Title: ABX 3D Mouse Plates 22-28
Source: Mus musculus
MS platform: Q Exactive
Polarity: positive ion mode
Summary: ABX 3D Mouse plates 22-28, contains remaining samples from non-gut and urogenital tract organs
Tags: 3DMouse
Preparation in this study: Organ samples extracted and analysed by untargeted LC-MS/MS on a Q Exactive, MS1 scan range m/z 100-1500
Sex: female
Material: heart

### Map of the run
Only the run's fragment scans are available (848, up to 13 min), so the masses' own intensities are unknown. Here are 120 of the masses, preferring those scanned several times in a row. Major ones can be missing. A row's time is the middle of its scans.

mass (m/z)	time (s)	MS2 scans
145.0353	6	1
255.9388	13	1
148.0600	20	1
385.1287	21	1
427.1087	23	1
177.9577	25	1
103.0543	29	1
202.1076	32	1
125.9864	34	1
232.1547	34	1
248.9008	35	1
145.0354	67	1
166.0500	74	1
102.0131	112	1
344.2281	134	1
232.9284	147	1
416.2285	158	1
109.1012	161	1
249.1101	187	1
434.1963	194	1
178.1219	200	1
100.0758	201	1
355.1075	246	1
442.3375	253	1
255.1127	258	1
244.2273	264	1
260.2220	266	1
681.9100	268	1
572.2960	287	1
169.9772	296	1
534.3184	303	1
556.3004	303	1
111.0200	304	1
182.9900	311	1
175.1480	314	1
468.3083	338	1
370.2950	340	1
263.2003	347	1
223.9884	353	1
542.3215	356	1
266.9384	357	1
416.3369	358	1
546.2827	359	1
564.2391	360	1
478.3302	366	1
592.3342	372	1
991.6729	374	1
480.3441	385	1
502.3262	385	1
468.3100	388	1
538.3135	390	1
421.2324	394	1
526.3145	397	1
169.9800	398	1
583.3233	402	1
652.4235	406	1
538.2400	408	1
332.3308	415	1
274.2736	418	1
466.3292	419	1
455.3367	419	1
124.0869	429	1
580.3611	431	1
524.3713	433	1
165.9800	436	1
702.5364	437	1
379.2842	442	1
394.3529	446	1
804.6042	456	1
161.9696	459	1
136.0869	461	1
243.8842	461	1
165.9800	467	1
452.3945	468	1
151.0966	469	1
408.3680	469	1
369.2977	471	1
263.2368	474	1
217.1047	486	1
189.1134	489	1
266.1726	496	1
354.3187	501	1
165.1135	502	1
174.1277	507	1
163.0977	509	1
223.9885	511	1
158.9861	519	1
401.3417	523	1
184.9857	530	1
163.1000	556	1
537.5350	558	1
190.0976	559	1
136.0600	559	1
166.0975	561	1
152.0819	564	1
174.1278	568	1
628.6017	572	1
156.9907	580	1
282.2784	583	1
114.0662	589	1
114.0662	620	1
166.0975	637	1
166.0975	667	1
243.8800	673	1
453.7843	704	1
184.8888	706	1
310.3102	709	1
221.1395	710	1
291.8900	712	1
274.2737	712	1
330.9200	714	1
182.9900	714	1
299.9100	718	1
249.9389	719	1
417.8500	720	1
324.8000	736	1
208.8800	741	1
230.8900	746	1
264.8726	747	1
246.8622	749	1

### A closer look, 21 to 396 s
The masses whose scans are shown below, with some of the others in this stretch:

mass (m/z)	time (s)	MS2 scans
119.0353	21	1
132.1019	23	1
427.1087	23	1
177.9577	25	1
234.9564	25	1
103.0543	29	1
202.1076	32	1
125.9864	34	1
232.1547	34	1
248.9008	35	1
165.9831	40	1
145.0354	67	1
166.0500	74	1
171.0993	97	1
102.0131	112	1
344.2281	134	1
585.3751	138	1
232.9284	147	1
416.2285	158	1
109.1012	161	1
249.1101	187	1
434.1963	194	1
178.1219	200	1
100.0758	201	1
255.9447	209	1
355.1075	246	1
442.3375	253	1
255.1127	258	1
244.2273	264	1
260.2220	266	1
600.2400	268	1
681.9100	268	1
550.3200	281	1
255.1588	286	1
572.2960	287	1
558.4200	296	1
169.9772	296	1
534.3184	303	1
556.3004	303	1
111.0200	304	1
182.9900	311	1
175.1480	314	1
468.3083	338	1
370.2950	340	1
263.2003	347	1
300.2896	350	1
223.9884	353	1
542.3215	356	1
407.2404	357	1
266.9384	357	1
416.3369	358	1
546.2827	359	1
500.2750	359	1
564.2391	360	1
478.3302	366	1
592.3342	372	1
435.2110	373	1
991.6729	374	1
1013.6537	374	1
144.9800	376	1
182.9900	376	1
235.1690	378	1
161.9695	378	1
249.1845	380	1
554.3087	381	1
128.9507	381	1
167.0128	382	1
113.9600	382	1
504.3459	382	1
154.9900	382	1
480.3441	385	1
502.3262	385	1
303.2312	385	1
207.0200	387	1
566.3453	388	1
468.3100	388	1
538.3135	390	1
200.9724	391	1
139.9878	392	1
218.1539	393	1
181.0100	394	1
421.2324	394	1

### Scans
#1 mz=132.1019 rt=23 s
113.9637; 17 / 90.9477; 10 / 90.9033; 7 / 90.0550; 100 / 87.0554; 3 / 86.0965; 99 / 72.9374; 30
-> C6H14NO2+; most likely C6H13NO2 as [M+H]+. No structure assigned. Class: Carboxylic acids and derivatives.
Possible structures for C6H13NO2 [M+H]+ (probability):
- 2-(propan-2-ylamino)propanoic acid, CC(C)NC(C)C(=O)O, p=0.26
- Leucine, CC(C)CC(N)C(=O)O, p=0.07
- other, p=0.67
Peak assignments:
- 86.0965: C5H12N+ (loss of CH2O2)
- 90.0550: C3H8NO2+ (loss of C3H6)

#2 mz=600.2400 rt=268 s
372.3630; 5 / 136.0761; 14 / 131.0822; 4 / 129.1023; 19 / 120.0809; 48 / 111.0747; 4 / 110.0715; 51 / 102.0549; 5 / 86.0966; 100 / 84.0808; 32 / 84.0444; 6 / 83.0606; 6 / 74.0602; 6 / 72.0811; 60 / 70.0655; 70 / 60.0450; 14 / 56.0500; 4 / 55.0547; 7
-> Low-mass fragments fit 136.0761 C8H10NO+, 129.1023 C6H13N2O+, 120.0809 C8H10N+, 110.0715 C5H8N3+, 102.0549 C4H8NO2+, 86.0966 C5H12N+, 84.0808 C5H10N+, 84.0444 C4H6NO+, 83.0606 C4H7N2+, 74.0602 C3H8NO+, 72.0811 C4H10N+, 70.0655 C4H8N+, 60.0450 C2H6NO+, 55.0547 C4H7+. Commonly read as 120.0809 (phenylalanine immonium), 110.0715 (histidine immonium), 86.0966 (leucine or isoleucine immonium), though other structures fit. Candidate ion formulas, none certain: C26H38N3O13+ 0.30. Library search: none.

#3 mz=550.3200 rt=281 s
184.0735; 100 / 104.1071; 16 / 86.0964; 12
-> Low-mass fragments fit 104.1071 C5H14NO+, 86.0964 C5H12N+. Commonly read as 104.1071 (choline), though other structures fit. Candidate ion formulas, none certain: C24H49NNaO11+ 0.17. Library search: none.

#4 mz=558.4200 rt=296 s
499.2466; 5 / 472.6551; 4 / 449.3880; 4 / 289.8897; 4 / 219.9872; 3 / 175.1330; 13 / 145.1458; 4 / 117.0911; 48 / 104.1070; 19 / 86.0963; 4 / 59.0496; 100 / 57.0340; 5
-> Likely PPG (9), CC(O)COC(C)COC(C)COC(C)COC(C)COC(C)COC(C)COC(C)COC(C)CO (C27H56O10, [M+NH4]+).
Possible structures for C27H56O10 [M+NH4]+ (probability):
- PPG (9), CC(O)COC(C)COC(C)COC(C)COC(C)COC(C)COC(C)COC(C)COC(C)CO, p=0.89
- other, p=0.11
Peak assignments:
- 57.0340: C3H5O+
- 59.0496: C3H7O+
- 117.0911: C6H13O2+
- 175.1330: C9H19O3+

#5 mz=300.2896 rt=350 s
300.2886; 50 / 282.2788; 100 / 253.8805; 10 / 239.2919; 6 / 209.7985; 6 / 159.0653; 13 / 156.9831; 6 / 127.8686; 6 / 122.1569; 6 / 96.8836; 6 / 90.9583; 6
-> C18H38NO2+; most likely C18H37NO2 as [M+H]+. No structure assigned.
Peak assignments:
- 282.2788: C18H36NO+ (loss of H2O)
- 300.2886: C18H38NO2+ precursor

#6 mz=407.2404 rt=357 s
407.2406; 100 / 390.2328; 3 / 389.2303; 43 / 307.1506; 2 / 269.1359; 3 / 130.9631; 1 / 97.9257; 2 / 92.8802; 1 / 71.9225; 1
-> C21H36NaO6+; most likely C21H36O6 as [M+Na]+. No structure assigned.
Peak assignments:
- 269.1359: C12H22NaO5+
- 307.1506: C15H24NaO5+
- 389.2303: C21H34NaO5+ (loss of H2O)
- 407.2406: C21H36NaO6+ precursor

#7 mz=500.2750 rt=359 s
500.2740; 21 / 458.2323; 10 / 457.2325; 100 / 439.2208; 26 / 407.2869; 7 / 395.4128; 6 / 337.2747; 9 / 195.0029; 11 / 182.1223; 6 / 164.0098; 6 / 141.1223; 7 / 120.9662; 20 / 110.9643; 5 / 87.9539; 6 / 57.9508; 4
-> A weak lead: LPE 18:2, C23H44NO7P, [M+Na]+.
Peak assignments:
- 195.0029: C3H9NaO6P+
- 337.2747: C21H37O3+
- 439.2208: C21H37NaO6P+ (loss of C2H7NO)
- 457.2325: C21H39NaO7P+ (loss of C2H5N)
- 500.2740: C23H44NNaO7P+ precursor

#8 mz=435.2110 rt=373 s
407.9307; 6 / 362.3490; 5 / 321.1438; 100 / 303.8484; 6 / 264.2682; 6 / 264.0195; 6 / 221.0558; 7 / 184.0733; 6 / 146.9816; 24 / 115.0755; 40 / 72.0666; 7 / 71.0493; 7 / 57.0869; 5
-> C18H37NaO8P+; most likely C18H37O8P as [M+Na]+. No structure assigned.
Possible structures for C18H37O8P [M+Na]+ (probability):
- bis(2-butoxyethyl) 2-(4-oxobutoxy)ethyl phosphate, CCCCOCCOP(=O)(OCCOCCCC)OCCOCCCC=O, p=0.11
- CCCCOCCOP(=O)(OCCOCCCC)OCCOC(=O)CCC (in silico), p=0.08
- CCCCOCCOP(=O)(OCCOCCCC)OCCOC(=O)C(C)C (in silico), p=0.03
- other, p=0.78
Peak assignments:
- 71.0493: C4H7O+
- 115.0755: C6H11O2+
- 146.9816: C2H5NaO4P+
- 221.0558: C6H15NaO5P+
- 321.1438: C12H27NaO6P+

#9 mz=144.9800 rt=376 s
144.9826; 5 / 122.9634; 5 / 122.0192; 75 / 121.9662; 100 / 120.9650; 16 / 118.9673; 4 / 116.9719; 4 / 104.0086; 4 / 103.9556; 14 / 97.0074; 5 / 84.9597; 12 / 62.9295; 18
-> Likely inorganic or metal-containing ion.

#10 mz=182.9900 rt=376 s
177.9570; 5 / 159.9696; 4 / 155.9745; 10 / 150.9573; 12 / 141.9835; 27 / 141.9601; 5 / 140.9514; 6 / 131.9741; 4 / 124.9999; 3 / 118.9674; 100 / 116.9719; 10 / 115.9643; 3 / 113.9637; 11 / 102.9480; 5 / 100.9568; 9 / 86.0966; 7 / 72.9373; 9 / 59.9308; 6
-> Likely inorganic or metal-containing ion.

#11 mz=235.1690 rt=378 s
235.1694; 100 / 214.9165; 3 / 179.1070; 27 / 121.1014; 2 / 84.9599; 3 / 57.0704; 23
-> Likely 3,5-Ditert-butyl-4-hydroxybenzaldehyde, CC(C)(C)c1cc(C=O)cc(C(C)(C)C)c1O (C15H22O2, [M+H]+).
Possible structures for C15H22O2 [M+H]+ (probability):
- 3,5-Ditert-butyl-4-hydroxybenzaldehyde, CC(C)(C)c1cc(C=O)cc(C(C)(C)C)c1O, p=0.88
- 3,5-Di-tert-butylsalicylaldehyde, CC(C)(C)c1cc(C=O)c(O)c(C(C)(C)C)c1, p=0.06
- other, p=0.06
Peak assignments:
- 57.0704: C4H9+
- 121.1014: C9H13+
- 179.1070: C11H15O2+ (loss of C4H8)
- 235.1694: C15H23O2+ precursor

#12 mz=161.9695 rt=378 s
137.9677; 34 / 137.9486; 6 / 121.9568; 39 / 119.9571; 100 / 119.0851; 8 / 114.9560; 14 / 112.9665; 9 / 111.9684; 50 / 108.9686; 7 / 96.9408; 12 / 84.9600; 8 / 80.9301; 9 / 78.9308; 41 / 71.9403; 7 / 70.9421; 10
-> Likely inorganic or metal-containing ion.

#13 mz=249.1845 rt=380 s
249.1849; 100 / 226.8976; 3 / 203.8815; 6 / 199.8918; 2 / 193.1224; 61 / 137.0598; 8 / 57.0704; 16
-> Likely 3',5'-Bis(tert-butyl)-4'-hydroxyacetophenone, CC(=O)c1cc(C(C)(C)C)c(O)c(C(C)(C)C)c1 (C16H24O2, [M+H]+).
Possible structures for C16H24O2 [M+H]+ (probability):
- 3',5'-Bis(tert-butyl)-4'-hydroxyacetophenone, CC(=O)c1cc(C(C)(C)C)c(O)c(C(C)(C)C)c1, p=0.75
- 1-(3,5-ditert-butyl-2-hydroxyphenyl)ethanone, CC(=O)c1cc(C(C)(C)C)cc(C(C)(C)C)c1O, p=0.03
- 7-tert-butyl-2,2,8-trimethyl-3,4-dihydrochromen-6-ol, Cc1c2c(cc(O)c1C(C)(C)C)CCC(C)(C)O2, p=0.03
- other, p=0.19
Peak assignments:
- 57.0704: C4H9+
- 137.0598: C8H9O2+
- 193.1224: C12H17O2+ (loss of C4H8)
- 249.1849: C16H25O2+ precursor

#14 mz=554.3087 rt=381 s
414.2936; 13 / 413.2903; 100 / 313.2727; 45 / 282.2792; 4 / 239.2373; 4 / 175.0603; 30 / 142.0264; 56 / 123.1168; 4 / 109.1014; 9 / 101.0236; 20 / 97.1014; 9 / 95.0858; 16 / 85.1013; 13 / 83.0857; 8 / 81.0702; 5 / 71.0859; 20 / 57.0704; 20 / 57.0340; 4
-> Probably PE 20:1;O2, C25H48NO10P, as [M+H]+.
Peak assignments:
- 57.0704: C4H9+
- 71.0859: C5H11+
- 81.0702: C6H9+
- 83.0857: C6H11+
- 85.1013: C6H13+
- 95.0858: C7H11+
- 97.1014: C7H13+
- 101.0236: C4H5O3+
- 109.1014: C8H13+
- 142.0264: C2H9NO4P+
- 175.0603: C7H11O5+
- 313.2727: C19H37O3+
- 413.2903: C23H41O6+

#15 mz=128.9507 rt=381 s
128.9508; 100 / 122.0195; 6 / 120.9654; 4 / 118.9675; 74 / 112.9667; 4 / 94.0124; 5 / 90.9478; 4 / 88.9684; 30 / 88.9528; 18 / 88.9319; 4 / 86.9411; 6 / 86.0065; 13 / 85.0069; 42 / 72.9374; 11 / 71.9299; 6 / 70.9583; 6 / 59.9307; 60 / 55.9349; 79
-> Likely inorganic or metal-containing ion.

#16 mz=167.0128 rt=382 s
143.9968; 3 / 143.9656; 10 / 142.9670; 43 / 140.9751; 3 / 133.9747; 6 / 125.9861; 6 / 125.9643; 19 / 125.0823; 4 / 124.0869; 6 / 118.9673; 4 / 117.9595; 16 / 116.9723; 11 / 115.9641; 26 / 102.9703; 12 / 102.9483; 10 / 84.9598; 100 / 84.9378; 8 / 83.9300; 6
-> Likely inorganic or metal-containing ion.

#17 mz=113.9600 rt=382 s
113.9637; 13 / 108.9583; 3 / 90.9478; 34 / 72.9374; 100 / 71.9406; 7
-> Likely inorganic or metal-containing ion.

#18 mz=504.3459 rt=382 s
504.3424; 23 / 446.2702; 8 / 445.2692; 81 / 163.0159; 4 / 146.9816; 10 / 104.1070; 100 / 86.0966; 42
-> Composition C26H51NO6P+; not identified further. Class: Glycerophospholipids. This scan alone may not settle the call.
Peak assignments:
- 86.0966: C5H12N+
- 104.1070: C5H14NO+
- 504.3424: C26H51NO6P+ precursor

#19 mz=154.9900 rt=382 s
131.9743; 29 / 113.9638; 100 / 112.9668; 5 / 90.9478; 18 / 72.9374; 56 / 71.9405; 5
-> Likely inorganic or metal-containing ion.

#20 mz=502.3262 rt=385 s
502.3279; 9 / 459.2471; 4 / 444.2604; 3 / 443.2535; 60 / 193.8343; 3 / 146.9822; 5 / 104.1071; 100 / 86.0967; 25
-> C24H50NNaO6P+; most likely C24H50NO6P as [M+Na]+. No structure assigned. Class: Glycerophospholipids.
Peak assignments:
- 86.0967: C5H12N+
- 104.1071: C5H14NO+
- 146.9822: C2H5NaO4P+
- 443.2535: C21H41NaO6P+ (loss of C3H9N)
- 502.3279: C24H50NNaO6P+ precursor

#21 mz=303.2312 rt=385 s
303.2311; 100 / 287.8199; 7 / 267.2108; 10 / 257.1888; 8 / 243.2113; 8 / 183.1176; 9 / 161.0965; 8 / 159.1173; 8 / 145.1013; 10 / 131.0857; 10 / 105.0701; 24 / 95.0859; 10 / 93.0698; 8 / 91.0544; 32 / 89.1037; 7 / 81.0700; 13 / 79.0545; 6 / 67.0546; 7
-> A weak lead: FA 20:4;O, C20H32O3, [M+H-H2O]+.
Peak assignments:
- 67.0546: C5H7+
- 79.0545: C6H7+
- 81.0700: C6H9+
- 91.0544: C7H7+
- 93.0698: C7H9+
- 95.0859: C7H11+
- 105.0701: C8H9+
- 131.0857: C10H11+
- 145.1013: C11H13+
- 159.1173: C12H15+
- 161.0965: C11H13O+
- 243.2113: C18H27+ (loss of C2H4O2)
- 267.2108: C20H27+ (loss of 2 H2O)
- 303.2311: C20H31O2+ precursor

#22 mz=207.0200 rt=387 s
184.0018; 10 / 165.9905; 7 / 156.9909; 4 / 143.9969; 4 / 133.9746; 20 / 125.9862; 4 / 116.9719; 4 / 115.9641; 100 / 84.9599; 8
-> Likely inorganic or metal-containing ion.

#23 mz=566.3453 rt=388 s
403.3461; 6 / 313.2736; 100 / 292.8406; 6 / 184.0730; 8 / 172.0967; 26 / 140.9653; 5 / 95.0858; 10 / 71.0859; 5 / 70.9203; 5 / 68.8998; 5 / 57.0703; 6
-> A weak lead: PE 22:1;O, C27H52NO9P, [M+H]+. This scan alone may not settle the call.
Peak assignments:
- 57.0703: C4H9+
- 71.0859: C5H11+
- 95.0858: C7H11+
- 172.0967: C8H14NO3+
- 184.0730: C5H15NO4P+
- 313.2736: C19H37O3+

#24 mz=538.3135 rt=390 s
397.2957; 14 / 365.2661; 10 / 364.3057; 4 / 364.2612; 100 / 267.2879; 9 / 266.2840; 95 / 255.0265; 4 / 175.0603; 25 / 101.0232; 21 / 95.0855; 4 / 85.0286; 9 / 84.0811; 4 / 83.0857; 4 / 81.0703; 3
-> A weak lead: PE O-20:2;O2, C25H48NO9P, [M+H]+.
Peak assignments:
- 84.0811: C5H10N+
- 85.0286: C4H5O2+
- 101.0232: C4H5O3+
- 175.0603: C7H11O5+
- 266.2840: C18H36N+
- 364.2612: C18H39NO4P+
- 364.3057: C19H42NO5+
- 397.2957: C23H41O5+

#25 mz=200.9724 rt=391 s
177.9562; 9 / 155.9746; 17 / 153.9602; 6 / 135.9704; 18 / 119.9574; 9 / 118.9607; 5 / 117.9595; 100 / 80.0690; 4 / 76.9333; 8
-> Likely inorganic or metal-containing ion.

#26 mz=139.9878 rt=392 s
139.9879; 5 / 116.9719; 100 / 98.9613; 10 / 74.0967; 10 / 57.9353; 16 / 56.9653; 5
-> Likely inorganic or metal-containing ion. This scan alone may not settle the call.

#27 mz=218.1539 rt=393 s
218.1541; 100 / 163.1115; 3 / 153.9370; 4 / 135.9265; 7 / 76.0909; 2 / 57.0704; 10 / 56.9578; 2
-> Composition C14H20NO+; not identified further.

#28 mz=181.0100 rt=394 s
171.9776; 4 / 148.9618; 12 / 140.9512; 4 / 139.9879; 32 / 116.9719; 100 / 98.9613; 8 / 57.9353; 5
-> Likely inorganic or metal-containing ion.

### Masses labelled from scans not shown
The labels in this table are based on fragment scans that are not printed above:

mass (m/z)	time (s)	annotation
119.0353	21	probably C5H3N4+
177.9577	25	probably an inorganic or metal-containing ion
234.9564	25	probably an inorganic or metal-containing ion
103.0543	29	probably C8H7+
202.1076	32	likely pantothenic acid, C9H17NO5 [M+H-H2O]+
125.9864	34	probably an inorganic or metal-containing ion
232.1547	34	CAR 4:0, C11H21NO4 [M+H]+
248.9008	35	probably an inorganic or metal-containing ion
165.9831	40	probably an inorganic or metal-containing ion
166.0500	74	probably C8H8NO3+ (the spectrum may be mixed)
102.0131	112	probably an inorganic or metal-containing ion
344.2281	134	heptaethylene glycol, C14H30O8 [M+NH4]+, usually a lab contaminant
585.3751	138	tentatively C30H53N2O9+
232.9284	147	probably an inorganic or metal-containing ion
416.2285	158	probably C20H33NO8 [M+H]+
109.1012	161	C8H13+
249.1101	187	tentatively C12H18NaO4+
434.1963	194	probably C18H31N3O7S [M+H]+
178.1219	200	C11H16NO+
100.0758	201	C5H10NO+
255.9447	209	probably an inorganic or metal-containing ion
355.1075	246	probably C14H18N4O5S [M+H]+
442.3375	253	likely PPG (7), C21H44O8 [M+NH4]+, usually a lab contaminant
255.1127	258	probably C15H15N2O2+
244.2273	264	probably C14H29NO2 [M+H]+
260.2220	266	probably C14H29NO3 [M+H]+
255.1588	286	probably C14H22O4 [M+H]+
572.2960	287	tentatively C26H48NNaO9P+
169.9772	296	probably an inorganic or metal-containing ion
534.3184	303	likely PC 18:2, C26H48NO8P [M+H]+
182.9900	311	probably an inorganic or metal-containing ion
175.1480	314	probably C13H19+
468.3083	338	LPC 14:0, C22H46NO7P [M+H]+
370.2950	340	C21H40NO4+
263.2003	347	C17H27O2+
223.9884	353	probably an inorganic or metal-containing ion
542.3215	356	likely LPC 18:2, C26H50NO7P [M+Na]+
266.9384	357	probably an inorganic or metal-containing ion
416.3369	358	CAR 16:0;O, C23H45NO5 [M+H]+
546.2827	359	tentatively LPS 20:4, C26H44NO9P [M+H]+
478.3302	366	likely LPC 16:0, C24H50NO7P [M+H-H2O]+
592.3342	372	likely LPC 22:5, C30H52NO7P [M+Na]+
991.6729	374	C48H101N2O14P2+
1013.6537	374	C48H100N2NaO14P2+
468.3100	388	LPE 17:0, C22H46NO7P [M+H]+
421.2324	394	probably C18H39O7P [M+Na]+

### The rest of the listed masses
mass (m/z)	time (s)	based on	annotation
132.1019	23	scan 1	probably C6H13NO2 [M+H]+
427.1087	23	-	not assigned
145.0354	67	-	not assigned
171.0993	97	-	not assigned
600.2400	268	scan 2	not assigned
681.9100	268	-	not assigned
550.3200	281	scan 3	not assigned
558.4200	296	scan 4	likely PPG (9), C27H56O10 [M+NH4]+, usually a lab contaminant
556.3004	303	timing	probably [M+Na]+ of the molecule that gives 534.3184 (likely PC 18:2)
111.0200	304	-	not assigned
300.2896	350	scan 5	probably C18H37NO2 [M+H]+
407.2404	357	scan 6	probably C21H36O6 [M+Na]+
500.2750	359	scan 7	tentatively LPE 18:2, C23H44NO7P [M+Na]+
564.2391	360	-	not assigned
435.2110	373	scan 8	probably C18H37O8P [M+Na]+
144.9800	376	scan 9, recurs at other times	probably an inorganic or metal-containing ion (perhaps background, or a peak's tail)
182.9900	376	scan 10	probably an inorganic or metal-containing ion
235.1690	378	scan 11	likely 3,5-Ditert-butyl-4-hydroxybenzaldehyde, C15H22O2 [M+H]+, usually a lab contaminant
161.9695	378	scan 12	probably an inorganic or metal-containing ion
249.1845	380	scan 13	likely 3',5'-Bis(tert-butyl)-4'-hydroxyacetophenone, C16H24O2 [M+H]+, usually a lab contaminant
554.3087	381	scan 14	likely PE 20:1;O2, C25H48NO10P [M+H]+
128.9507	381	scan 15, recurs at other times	probably an inorganic or metal-containing ion (perhaps background, or a peak's tail)
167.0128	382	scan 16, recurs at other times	probably an inorganic or metal-containing ion (perhaps background, or a peak's tail)
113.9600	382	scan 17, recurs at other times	probably an inorganic or metal-containing ion (perhaps background, or a peak's tail)
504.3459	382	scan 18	probably C26H51NO6P+
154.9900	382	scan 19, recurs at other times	probably an inorganic or metal-containing ion (perhaps background, or a peak's tail)
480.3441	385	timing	probably [M+H]+ of the molecule that gives 502.3262 (C24H50NO6P)
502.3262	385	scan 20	probably C24H50NO6P [M+Na]+
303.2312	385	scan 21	tentatively FA 20:4;O, C20H32O3 [M+H-H2O]+
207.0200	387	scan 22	probably an inorganic or metal-containing ion
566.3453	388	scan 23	tentatively PE 22:1;O, C27H52NO9P [M+H]+
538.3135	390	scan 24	tentatively PE O-20:2;O2, C25H48NO9P [M+H]+
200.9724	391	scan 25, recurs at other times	probably an inorganic or metal-containing ion (perhaps background, or a peak's tail)
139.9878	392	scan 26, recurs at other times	probably an inorganic or metal-containing ion (perhaps background, or a peak's tail)
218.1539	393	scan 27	probably C14H20NO+
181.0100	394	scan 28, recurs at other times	probably an inorganic or metal-containing ion (perhaps background, or a peak's tail)

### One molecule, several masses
- At 303 s, 2 masses probably come from one molecule, likely PC 18:2 (C26H48NO8P): 534.3184 [M+H]+ and 556.3004 [M+Na]+.
- At 385 s, 2 masses probably come from one molecule, C24H50NO6P: 502.3262 [M+Na]+ and 480.3441 [M+H]+.